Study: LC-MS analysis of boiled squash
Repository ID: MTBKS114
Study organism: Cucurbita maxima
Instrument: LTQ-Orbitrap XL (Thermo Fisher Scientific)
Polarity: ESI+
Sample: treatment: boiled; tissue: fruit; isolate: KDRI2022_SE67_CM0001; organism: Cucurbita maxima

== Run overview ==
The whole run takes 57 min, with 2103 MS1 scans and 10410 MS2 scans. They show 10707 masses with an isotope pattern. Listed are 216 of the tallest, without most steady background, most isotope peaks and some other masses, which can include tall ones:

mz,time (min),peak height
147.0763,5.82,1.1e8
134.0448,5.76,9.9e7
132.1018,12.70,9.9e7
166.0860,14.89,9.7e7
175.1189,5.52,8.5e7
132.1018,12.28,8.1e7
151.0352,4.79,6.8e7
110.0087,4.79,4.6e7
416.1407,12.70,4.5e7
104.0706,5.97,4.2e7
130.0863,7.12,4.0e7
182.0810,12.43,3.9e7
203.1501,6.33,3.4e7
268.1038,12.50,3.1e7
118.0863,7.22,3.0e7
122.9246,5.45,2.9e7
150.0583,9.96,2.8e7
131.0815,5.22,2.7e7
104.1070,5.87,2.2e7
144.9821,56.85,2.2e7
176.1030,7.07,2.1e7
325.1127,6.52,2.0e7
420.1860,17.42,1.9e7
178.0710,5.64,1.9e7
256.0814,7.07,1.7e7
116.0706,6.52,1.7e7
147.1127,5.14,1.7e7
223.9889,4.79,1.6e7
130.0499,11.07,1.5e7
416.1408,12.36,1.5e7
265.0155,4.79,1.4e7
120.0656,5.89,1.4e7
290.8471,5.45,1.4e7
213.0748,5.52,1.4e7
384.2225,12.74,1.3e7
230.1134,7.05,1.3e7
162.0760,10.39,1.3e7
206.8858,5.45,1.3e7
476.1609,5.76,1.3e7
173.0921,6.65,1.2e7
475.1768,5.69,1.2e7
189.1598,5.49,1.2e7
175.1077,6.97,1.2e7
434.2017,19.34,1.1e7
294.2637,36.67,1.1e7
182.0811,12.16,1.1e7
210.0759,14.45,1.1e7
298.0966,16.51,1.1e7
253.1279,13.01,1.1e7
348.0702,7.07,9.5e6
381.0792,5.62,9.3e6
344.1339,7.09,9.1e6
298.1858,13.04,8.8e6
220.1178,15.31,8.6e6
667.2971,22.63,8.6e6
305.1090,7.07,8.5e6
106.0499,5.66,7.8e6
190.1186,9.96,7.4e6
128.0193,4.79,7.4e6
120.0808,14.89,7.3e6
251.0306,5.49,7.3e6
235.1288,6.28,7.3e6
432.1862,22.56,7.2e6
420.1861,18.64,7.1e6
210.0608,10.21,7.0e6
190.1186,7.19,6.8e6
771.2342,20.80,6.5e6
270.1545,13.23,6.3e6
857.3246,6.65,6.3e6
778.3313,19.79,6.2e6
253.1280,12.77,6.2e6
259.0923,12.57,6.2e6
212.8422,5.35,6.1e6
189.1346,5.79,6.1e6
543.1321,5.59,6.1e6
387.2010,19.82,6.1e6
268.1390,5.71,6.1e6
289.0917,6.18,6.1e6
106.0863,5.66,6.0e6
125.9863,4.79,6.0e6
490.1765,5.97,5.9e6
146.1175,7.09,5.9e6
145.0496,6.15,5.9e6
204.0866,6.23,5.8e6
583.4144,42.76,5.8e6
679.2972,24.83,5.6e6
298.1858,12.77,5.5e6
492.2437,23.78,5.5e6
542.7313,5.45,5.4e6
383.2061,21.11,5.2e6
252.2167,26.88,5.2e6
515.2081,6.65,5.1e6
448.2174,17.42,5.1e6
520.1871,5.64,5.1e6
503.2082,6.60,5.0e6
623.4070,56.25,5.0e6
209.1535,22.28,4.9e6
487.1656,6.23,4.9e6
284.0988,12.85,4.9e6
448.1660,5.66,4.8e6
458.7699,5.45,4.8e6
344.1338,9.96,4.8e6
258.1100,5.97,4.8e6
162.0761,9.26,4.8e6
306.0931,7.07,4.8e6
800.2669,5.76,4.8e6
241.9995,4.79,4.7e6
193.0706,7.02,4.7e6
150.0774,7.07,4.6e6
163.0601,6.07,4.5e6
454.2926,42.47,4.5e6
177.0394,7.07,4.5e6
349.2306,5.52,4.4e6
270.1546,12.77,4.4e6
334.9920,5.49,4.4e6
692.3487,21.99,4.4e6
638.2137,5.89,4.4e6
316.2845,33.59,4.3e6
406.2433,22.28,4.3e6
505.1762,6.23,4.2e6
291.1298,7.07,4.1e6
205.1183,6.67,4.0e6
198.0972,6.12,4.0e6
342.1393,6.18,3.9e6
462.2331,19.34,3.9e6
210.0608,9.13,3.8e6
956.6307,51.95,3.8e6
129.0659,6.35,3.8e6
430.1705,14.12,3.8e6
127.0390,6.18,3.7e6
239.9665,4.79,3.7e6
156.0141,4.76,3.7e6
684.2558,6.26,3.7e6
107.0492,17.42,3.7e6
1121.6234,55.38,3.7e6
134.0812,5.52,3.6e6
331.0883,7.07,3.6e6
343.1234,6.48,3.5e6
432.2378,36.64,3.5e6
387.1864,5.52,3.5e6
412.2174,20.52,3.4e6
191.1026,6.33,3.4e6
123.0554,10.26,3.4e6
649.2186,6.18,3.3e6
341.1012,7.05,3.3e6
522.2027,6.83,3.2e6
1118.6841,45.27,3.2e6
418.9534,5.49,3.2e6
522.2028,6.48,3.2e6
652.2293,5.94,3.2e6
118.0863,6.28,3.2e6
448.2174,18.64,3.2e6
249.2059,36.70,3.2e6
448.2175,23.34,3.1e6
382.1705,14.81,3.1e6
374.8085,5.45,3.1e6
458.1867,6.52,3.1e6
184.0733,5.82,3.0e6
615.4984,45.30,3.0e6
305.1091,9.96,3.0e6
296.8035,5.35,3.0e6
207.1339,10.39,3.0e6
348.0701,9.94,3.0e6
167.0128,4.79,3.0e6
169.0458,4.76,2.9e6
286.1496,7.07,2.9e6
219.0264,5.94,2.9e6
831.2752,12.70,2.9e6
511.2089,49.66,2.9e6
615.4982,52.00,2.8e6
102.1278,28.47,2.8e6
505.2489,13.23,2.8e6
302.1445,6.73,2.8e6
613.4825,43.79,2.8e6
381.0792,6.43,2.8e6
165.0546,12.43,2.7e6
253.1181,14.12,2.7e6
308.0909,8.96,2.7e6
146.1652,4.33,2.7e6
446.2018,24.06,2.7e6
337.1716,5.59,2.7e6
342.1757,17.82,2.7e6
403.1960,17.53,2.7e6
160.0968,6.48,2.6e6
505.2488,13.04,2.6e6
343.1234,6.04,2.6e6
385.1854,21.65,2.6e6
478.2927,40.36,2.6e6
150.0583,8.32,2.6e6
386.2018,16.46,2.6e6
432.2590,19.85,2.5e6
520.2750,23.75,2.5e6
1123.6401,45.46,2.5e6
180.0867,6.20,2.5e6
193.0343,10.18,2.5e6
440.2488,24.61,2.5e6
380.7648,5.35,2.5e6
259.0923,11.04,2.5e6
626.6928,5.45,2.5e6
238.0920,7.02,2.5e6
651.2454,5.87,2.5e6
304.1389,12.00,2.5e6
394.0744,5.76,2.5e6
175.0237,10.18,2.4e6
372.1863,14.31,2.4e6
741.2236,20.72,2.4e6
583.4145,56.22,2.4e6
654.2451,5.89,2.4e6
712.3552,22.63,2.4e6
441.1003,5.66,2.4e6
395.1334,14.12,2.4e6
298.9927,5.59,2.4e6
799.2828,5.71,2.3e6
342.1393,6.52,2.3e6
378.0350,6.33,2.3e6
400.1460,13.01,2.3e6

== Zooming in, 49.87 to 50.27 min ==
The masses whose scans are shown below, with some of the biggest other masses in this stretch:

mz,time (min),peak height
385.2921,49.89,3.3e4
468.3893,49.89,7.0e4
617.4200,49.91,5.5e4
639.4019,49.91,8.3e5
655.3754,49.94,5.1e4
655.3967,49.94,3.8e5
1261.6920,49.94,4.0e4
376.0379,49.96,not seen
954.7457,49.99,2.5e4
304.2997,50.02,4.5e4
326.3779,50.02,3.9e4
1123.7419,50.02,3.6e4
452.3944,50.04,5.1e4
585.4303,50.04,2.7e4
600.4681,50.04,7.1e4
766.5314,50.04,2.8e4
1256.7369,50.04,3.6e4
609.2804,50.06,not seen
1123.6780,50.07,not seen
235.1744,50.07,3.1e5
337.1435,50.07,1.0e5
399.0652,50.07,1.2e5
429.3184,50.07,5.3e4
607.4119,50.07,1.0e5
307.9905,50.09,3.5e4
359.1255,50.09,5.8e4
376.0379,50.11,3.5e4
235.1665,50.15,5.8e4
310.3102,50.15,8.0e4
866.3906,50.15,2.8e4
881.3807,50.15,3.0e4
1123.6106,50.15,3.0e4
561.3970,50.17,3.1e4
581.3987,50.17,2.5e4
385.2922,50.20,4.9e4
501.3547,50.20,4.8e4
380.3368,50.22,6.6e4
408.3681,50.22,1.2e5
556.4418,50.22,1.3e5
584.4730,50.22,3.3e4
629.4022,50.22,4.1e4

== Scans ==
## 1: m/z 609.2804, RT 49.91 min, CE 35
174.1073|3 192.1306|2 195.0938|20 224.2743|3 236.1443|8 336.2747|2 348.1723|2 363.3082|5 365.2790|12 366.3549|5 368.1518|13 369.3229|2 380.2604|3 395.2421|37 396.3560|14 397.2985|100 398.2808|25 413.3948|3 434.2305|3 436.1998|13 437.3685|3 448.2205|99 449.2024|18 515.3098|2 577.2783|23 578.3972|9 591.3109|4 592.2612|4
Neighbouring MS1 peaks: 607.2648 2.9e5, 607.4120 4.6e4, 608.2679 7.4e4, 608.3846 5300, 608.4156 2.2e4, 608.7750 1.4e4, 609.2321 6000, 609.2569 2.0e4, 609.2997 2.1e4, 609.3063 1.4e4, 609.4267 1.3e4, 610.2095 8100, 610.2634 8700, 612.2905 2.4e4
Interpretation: Tentative composition C33H41N2O9+. This scan alone may not settle the call.

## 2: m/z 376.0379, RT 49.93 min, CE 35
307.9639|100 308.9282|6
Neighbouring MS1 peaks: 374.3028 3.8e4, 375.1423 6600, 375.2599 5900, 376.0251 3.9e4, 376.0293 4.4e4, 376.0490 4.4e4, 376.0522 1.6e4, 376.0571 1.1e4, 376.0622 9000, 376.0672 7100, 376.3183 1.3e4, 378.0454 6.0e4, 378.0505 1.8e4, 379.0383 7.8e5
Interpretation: Reads as inorganic or metal-containing ion. This scan alone may not settle the call.

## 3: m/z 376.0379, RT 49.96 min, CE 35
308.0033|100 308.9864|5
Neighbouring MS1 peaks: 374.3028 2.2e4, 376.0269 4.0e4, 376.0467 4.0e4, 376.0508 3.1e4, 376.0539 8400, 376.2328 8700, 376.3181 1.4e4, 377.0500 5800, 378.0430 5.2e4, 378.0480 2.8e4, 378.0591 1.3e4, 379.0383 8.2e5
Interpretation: [M+H]+ of C15H16Cl3N3O2, probably Prochloraz, CCCN(CCOc1c(Cl)cc(Cl)cc1Cl)C(=O)n1ccnc1.
Ranked candidates for C15H16Cl3N3O2 [M+H]+: Prochloraz, CCCN(CCOc1c(Cl)cc(Cl)cc1Cl)C(=O)n1ccnc1 (0.85); none of these (0.15)
Peak assignments: 308.0033 C12H13Cl3NO2+ from *C(=O)N(CCC)CCOc1c(Cl)cc(Cl)cc1Cl

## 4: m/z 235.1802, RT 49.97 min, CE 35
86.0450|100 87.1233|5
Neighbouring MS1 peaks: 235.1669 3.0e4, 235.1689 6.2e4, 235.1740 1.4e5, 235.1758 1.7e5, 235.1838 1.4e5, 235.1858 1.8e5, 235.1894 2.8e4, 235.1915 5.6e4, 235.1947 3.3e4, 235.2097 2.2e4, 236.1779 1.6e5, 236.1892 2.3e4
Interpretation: Tentative composition C14H23N2O+. Some main peaks are unassigned, so the spectrum may be mixed.

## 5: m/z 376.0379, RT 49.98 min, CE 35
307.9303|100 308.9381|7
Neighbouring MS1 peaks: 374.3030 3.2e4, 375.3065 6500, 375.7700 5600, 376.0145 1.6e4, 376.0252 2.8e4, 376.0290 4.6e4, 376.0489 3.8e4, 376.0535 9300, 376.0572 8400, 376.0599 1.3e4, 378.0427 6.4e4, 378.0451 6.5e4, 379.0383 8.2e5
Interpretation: Ion formula C15H17Cl3N3O2+; adduct and structure open. This scan alone may not settle the call. Some main peaks are unassigned, so the spectrum may be mixed.

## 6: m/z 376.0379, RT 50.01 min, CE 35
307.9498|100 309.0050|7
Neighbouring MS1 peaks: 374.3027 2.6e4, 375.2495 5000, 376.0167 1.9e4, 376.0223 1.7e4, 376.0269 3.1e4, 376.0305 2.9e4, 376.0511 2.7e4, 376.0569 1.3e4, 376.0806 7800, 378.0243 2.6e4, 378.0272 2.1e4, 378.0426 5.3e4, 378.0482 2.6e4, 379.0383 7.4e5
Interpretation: Ion formula C15H17Cl3N3O2+; adduct and structure open. This scan alone may not settle the call. Some main peaks are unassigned, so the spectrum may be mixed.

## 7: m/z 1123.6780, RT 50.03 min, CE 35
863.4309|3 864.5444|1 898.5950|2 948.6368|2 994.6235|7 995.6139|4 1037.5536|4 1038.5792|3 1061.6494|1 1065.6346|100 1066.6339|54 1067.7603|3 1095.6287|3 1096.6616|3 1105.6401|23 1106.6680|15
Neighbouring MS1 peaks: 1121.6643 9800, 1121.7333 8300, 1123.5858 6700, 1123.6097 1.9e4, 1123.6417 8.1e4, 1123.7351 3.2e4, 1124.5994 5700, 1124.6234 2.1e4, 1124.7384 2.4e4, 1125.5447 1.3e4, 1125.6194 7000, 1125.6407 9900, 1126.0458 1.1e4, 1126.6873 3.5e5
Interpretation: Tentatively Aureobasidin A, CCC(C)C1NC(=O)C2CCCN2C(=O)C(Cc2ccccc2)N(C)C(=O)C(Cc2ccccc2)NC(=O)C(C(C)C)N(C)C(=O)C(C(C)CC)OC(=O)C(C(C)(C)O)N(C)C(=O)C(CC(C)C)NC(=O)C(C(C)C)N(C)C1=O or a related isomer (C60H92N8O11, [M+Na]+).
Ranked candidates for C60H92N8O11 [M+Na]+: Aureobasidin A, CCC(C)C1NC(=O)C2CCCN2C(=O)C(Cc2ccccc2)N(C)C(=O)C(Cc2ccccc2)NC(=O)C(C(C)C)N(C)C(=O)C(C(C)CC)OC(=O)C(C(C)(C)O)N(C)C(=O)C(CC(C)C)NC(=O)C(C(C)C)N(C)C1=O (0.10); none of these (0.90)

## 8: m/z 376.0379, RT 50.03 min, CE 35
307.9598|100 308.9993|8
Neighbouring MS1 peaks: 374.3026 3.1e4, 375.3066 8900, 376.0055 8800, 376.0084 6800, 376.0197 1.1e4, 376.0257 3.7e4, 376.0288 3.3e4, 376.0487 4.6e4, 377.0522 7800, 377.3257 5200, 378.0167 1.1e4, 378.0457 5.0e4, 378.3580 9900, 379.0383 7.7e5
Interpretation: Ion formula C15H17Cl3N3O2+; adduct and structure open. This scan alone may not settle the call. Some main peaks are unassigned, so the spectrum may be mixed.

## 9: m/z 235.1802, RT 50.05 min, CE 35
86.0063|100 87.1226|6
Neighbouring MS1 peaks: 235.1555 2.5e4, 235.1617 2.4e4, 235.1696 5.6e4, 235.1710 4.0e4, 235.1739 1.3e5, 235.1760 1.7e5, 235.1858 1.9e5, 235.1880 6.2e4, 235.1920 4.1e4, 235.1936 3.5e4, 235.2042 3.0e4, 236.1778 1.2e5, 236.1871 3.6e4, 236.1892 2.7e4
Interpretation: Tentative composition C14H23N2O+. Some main peaks are unassigned, so the spectrum may be mixed.

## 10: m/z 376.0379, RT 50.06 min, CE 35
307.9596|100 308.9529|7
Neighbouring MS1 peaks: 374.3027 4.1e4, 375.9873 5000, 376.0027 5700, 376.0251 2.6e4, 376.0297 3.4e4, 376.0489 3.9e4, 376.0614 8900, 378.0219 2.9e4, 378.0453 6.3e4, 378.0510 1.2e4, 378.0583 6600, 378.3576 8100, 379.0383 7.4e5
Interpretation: Ion formula C15H17Cl3N3O2+; adduct and structure open. This scan alone may not settle the call. Some main peaks are unassigned, so the spectrum may be mixed.

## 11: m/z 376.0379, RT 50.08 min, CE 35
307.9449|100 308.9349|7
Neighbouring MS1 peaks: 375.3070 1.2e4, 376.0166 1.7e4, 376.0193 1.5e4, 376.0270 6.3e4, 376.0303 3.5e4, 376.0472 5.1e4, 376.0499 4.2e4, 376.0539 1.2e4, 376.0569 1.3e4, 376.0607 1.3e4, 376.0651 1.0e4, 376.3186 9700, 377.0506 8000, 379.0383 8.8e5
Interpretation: Ion formula C15H17Cl3N3O2+; adduct and structure open. This scan alone may not settle the call. Some main peaks are unassigned, so the spectrum may be mixed.

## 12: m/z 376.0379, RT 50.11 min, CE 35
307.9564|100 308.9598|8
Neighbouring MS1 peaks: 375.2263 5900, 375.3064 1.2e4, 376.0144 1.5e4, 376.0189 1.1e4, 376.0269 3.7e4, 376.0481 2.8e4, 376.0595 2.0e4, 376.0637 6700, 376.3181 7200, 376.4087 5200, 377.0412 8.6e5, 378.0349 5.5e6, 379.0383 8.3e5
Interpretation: Ion formula C15H17Cl3N3O2+; adduct and structure open. This scan alone may not settle the call. Some main peaks are unassigned, so the spectrum may be mixed.

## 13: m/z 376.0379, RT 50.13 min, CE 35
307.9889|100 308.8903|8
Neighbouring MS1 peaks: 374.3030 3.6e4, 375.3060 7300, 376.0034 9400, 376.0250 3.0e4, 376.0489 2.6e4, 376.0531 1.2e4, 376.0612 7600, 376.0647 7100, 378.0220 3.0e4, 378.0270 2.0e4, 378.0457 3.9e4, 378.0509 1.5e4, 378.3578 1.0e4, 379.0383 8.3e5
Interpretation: [M+H]+ of C15H16Cl3N3O2, probably Prochloraz, CCCN(CCOc1c(Cl)cc(Cl)cc1Cl)C(=O)n1ccnc1. This scan alone may not settle the call.
Ranked candidates for C15H16Cl3N3O2 [M+H]+: Prochloraz, CCCN(CCOc1c(Cl)cc(Cl)cc1Cl)C(=O)n1ccnc1 (0.83); none of these (0.17)

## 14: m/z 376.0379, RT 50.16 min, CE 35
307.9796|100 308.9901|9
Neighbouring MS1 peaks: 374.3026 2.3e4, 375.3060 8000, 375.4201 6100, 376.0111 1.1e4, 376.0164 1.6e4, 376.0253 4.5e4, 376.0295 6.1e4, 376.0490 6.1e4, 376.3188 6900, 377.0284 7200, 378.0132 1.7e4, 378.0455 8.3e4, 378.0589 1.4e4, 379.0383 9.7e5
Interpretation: Ion formula C15H17Cl3N3O2+; adduct and structure open. This scan alone may not settle the call.

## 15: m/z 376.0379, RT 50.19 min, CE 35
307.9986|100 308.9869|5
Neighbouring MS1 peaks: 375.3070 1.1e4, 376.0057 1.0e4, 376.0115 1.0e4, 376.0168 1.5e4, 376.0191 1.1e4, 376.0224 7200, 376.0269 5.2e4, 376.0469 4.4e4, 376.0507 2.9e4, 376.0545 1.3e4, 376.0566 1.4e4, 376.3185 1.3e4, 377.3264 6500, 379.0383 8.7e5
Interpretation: [M+H]+ of C15H16Cl3N3O2, probably Prochloraz, CCCN(CCOc1c(Cl)cc(Cl)cc1Cl)C(=O)n1ccnc1.
Ranked candidates for C15H16Cl3N3O2 [M+H]+: Prochloraz, CCCN(CCOc1c(Cl)cc(Cl)cc1Cl)C(=O)n1ccnc1 (0.85); none of these (0.15)
Peak assignments: 307.9986 C12H13Cl3NO2+ from *C(=O)N(CCC)CCOc1c(Cl)cc(Cl)cc1Cl

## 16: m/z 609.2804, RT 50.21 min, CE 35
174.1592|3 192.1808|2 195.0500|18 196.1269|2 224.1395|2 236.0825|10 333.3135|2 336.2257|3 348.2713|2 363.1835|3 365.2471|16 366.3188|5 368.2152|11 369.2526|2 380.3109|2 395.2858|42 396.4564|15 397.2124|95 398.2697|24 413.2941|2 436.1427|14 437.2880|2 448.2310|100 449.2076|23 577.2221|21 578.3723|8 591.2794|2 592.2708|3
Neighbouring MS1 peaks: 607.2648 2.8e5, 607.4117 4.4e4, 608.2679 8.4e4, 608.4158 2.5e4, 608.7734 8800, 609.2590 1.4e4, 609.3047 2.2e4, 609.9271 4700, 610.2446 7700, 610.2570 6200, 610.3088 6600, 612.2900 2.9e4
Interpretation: Tentatively Reserpine, COC(=O)C1C2CC3c4[nH]c5cc(OC)ccc5c4CCN3CC2CC(OC(=O)c2cc(OC)c(OC)c(OC)c2)C1OC (C33H40N2O9, [M+H]+).
Ranked candidates for C33H40N2O9 [M+H]+: Reserpine, COC(=O)C1C2CC3c4[nH]c5cc(OC)ccc5c4CCN3CC2CC(OC(=O)c2cc(OC)c(OC)c(OC)c2)C1OC (0.56); none of these (0.44)
Peak assignments: 195.0500 C6H11O7+; 398.2697 C25H36NO3+; 436.1427 C24H22NO7+

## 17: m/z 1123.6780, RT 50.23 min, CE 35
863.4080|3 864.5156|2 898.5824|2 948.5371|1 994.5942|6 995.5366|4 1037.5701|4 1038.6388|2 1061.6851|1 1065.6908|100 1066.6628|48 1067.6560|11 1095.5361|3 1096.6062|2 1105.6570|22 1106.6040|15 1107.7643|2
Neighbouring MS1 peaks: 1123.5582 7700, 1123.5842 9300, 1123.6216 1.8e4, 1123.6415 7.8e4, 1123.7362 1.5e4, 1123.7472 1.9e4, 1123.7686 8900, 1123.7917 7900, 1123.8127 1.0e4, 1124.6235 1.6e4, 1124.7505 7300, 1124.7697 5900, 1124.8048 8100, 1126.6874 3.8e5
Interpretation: Tentatively Aureobasidin A, CCC(C)C1NC(=O)C2CCCN2C(=O)C(Cc2ccccc2)N(C)C(=O)C(Cc2ccccc2)NC(=O)C(C(C)C)N(C)C(=O)C(C(C)CC)OC(=O)C(C(C)(C)O)N(C)C(=O)C(CC(C)C)NC(=O)C(C(C)C)N(C)C1=O or a related isomer (C60H92N8O11, [M+Na]+). This scan alone may not settle the call.
Ranked candidates for C60H92N8O11 [M+Na]+: Aureobasidin A, CCC(C)C1NC(=O)C2CCCN2C(=O)C(Cc2ccccc2)N(C)C(=O)C(Cc2ccccc2)NC(=O)C(C(C)C)N(C)C(=O)C(C(C)CC)OC(=O)C(C(C)(C)O)N(C)C(=O)C(CC(C)C)NC(=O)C(C(C)C)N(C)C1=O (0.14); none of these (0.86)
Peak assignments: 1105.6570 C60H90N8NaO10+

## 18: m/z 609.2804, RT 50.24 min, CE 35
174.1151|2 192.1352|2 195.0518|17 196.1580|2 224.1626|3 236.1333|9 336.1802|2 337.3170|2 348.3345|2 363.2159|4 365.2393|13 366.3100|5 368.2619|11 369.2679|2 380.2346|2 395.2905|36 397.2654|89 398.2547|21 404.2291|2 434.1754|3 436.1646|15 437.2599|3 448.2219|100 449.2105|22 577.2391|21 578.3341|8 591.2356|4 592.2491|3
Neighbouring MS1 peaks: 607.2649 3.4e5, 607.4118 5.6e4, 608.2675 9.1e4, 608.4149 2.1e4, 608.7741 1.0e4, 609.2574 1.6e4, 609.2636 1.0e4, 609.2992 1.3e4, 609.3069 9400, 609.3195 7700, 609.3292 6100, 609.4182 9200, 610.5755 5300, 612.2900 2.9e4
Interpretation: Tentatively Reserpine, COC(=O)C1C2CC3c4[nH]c5cc(OC)ccc5c4CCN3CC2CC(OC(=O)c2cc(OC)c(OC)c(OC)c2)C1OC (C33H40N2O9, [M+H]+). This scan alone may not settle the call.
Ranked candidates for C33H40N2O9 [M+H]+: Reserpine, COC(=O)C1C2CC3c4[nH]c5cc(OC)ccc5c4CCN3CC2CC(OC(=O)c2cc(OC)c(OC)c(OC)c2)C1OC (0.70); Methoserpidine, COC(=O)C1C2CC3c4[nH]c5ccc(OC)cc5c4CCN3CC2CC(OC(=O)c2cc(OC)c(OC)c(OC)c2)C1OC (0.11); none of these (0.19)
Peak assignments: 397.2654 C28H33N2+

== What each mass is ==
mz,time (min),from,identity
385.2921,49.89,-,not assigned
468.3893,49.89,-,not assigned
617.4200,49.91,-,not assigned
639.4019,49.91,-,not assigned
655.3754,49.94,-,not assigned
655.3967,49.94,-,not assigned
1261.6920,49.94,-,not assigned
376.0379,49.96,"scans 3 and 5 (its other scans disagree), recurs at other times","likely Prochloraz, C15H16Cl3N3O2 [M+H]+ (not in the survey scan, so doubtful) (perhaps background, or a peak's tail)"
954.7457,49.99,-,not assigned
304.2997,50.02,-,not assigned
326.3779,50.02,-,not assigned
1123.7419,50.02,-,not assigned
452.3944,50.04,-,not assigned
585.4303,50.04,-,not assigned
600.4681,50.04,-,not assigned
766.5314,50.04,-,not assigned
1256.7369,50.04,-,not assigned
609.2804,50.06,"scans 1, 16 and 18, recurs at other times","tentatively Reserpine, C33H40N2O9 [M+H]+, often an added standard (not in the survey scan, so doubtful) (perhaps background, or a peak's tail)"
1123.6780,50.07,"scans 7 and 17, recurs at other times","tentatively Aureobasidin A or an isomer, C60H92N8O11 [M+Na]+ (not in the survey scan, so doubtful) (perhaps background, or a peak's tail)"
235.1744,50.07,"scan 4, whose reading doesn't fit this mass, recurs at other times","not assigned (perhaps background, or a peak's tail)"
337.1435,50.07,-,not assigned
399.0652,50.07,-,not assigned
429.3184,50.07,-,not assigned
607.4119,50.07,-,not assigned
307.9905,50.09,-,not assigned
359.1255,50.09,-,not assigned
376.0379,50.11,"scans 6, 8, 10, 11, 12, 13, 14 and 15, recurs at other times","likely Prochloraz, C15H16Cl3N3O2 [M+H]+ (perhaps background, or a peak's tail)"
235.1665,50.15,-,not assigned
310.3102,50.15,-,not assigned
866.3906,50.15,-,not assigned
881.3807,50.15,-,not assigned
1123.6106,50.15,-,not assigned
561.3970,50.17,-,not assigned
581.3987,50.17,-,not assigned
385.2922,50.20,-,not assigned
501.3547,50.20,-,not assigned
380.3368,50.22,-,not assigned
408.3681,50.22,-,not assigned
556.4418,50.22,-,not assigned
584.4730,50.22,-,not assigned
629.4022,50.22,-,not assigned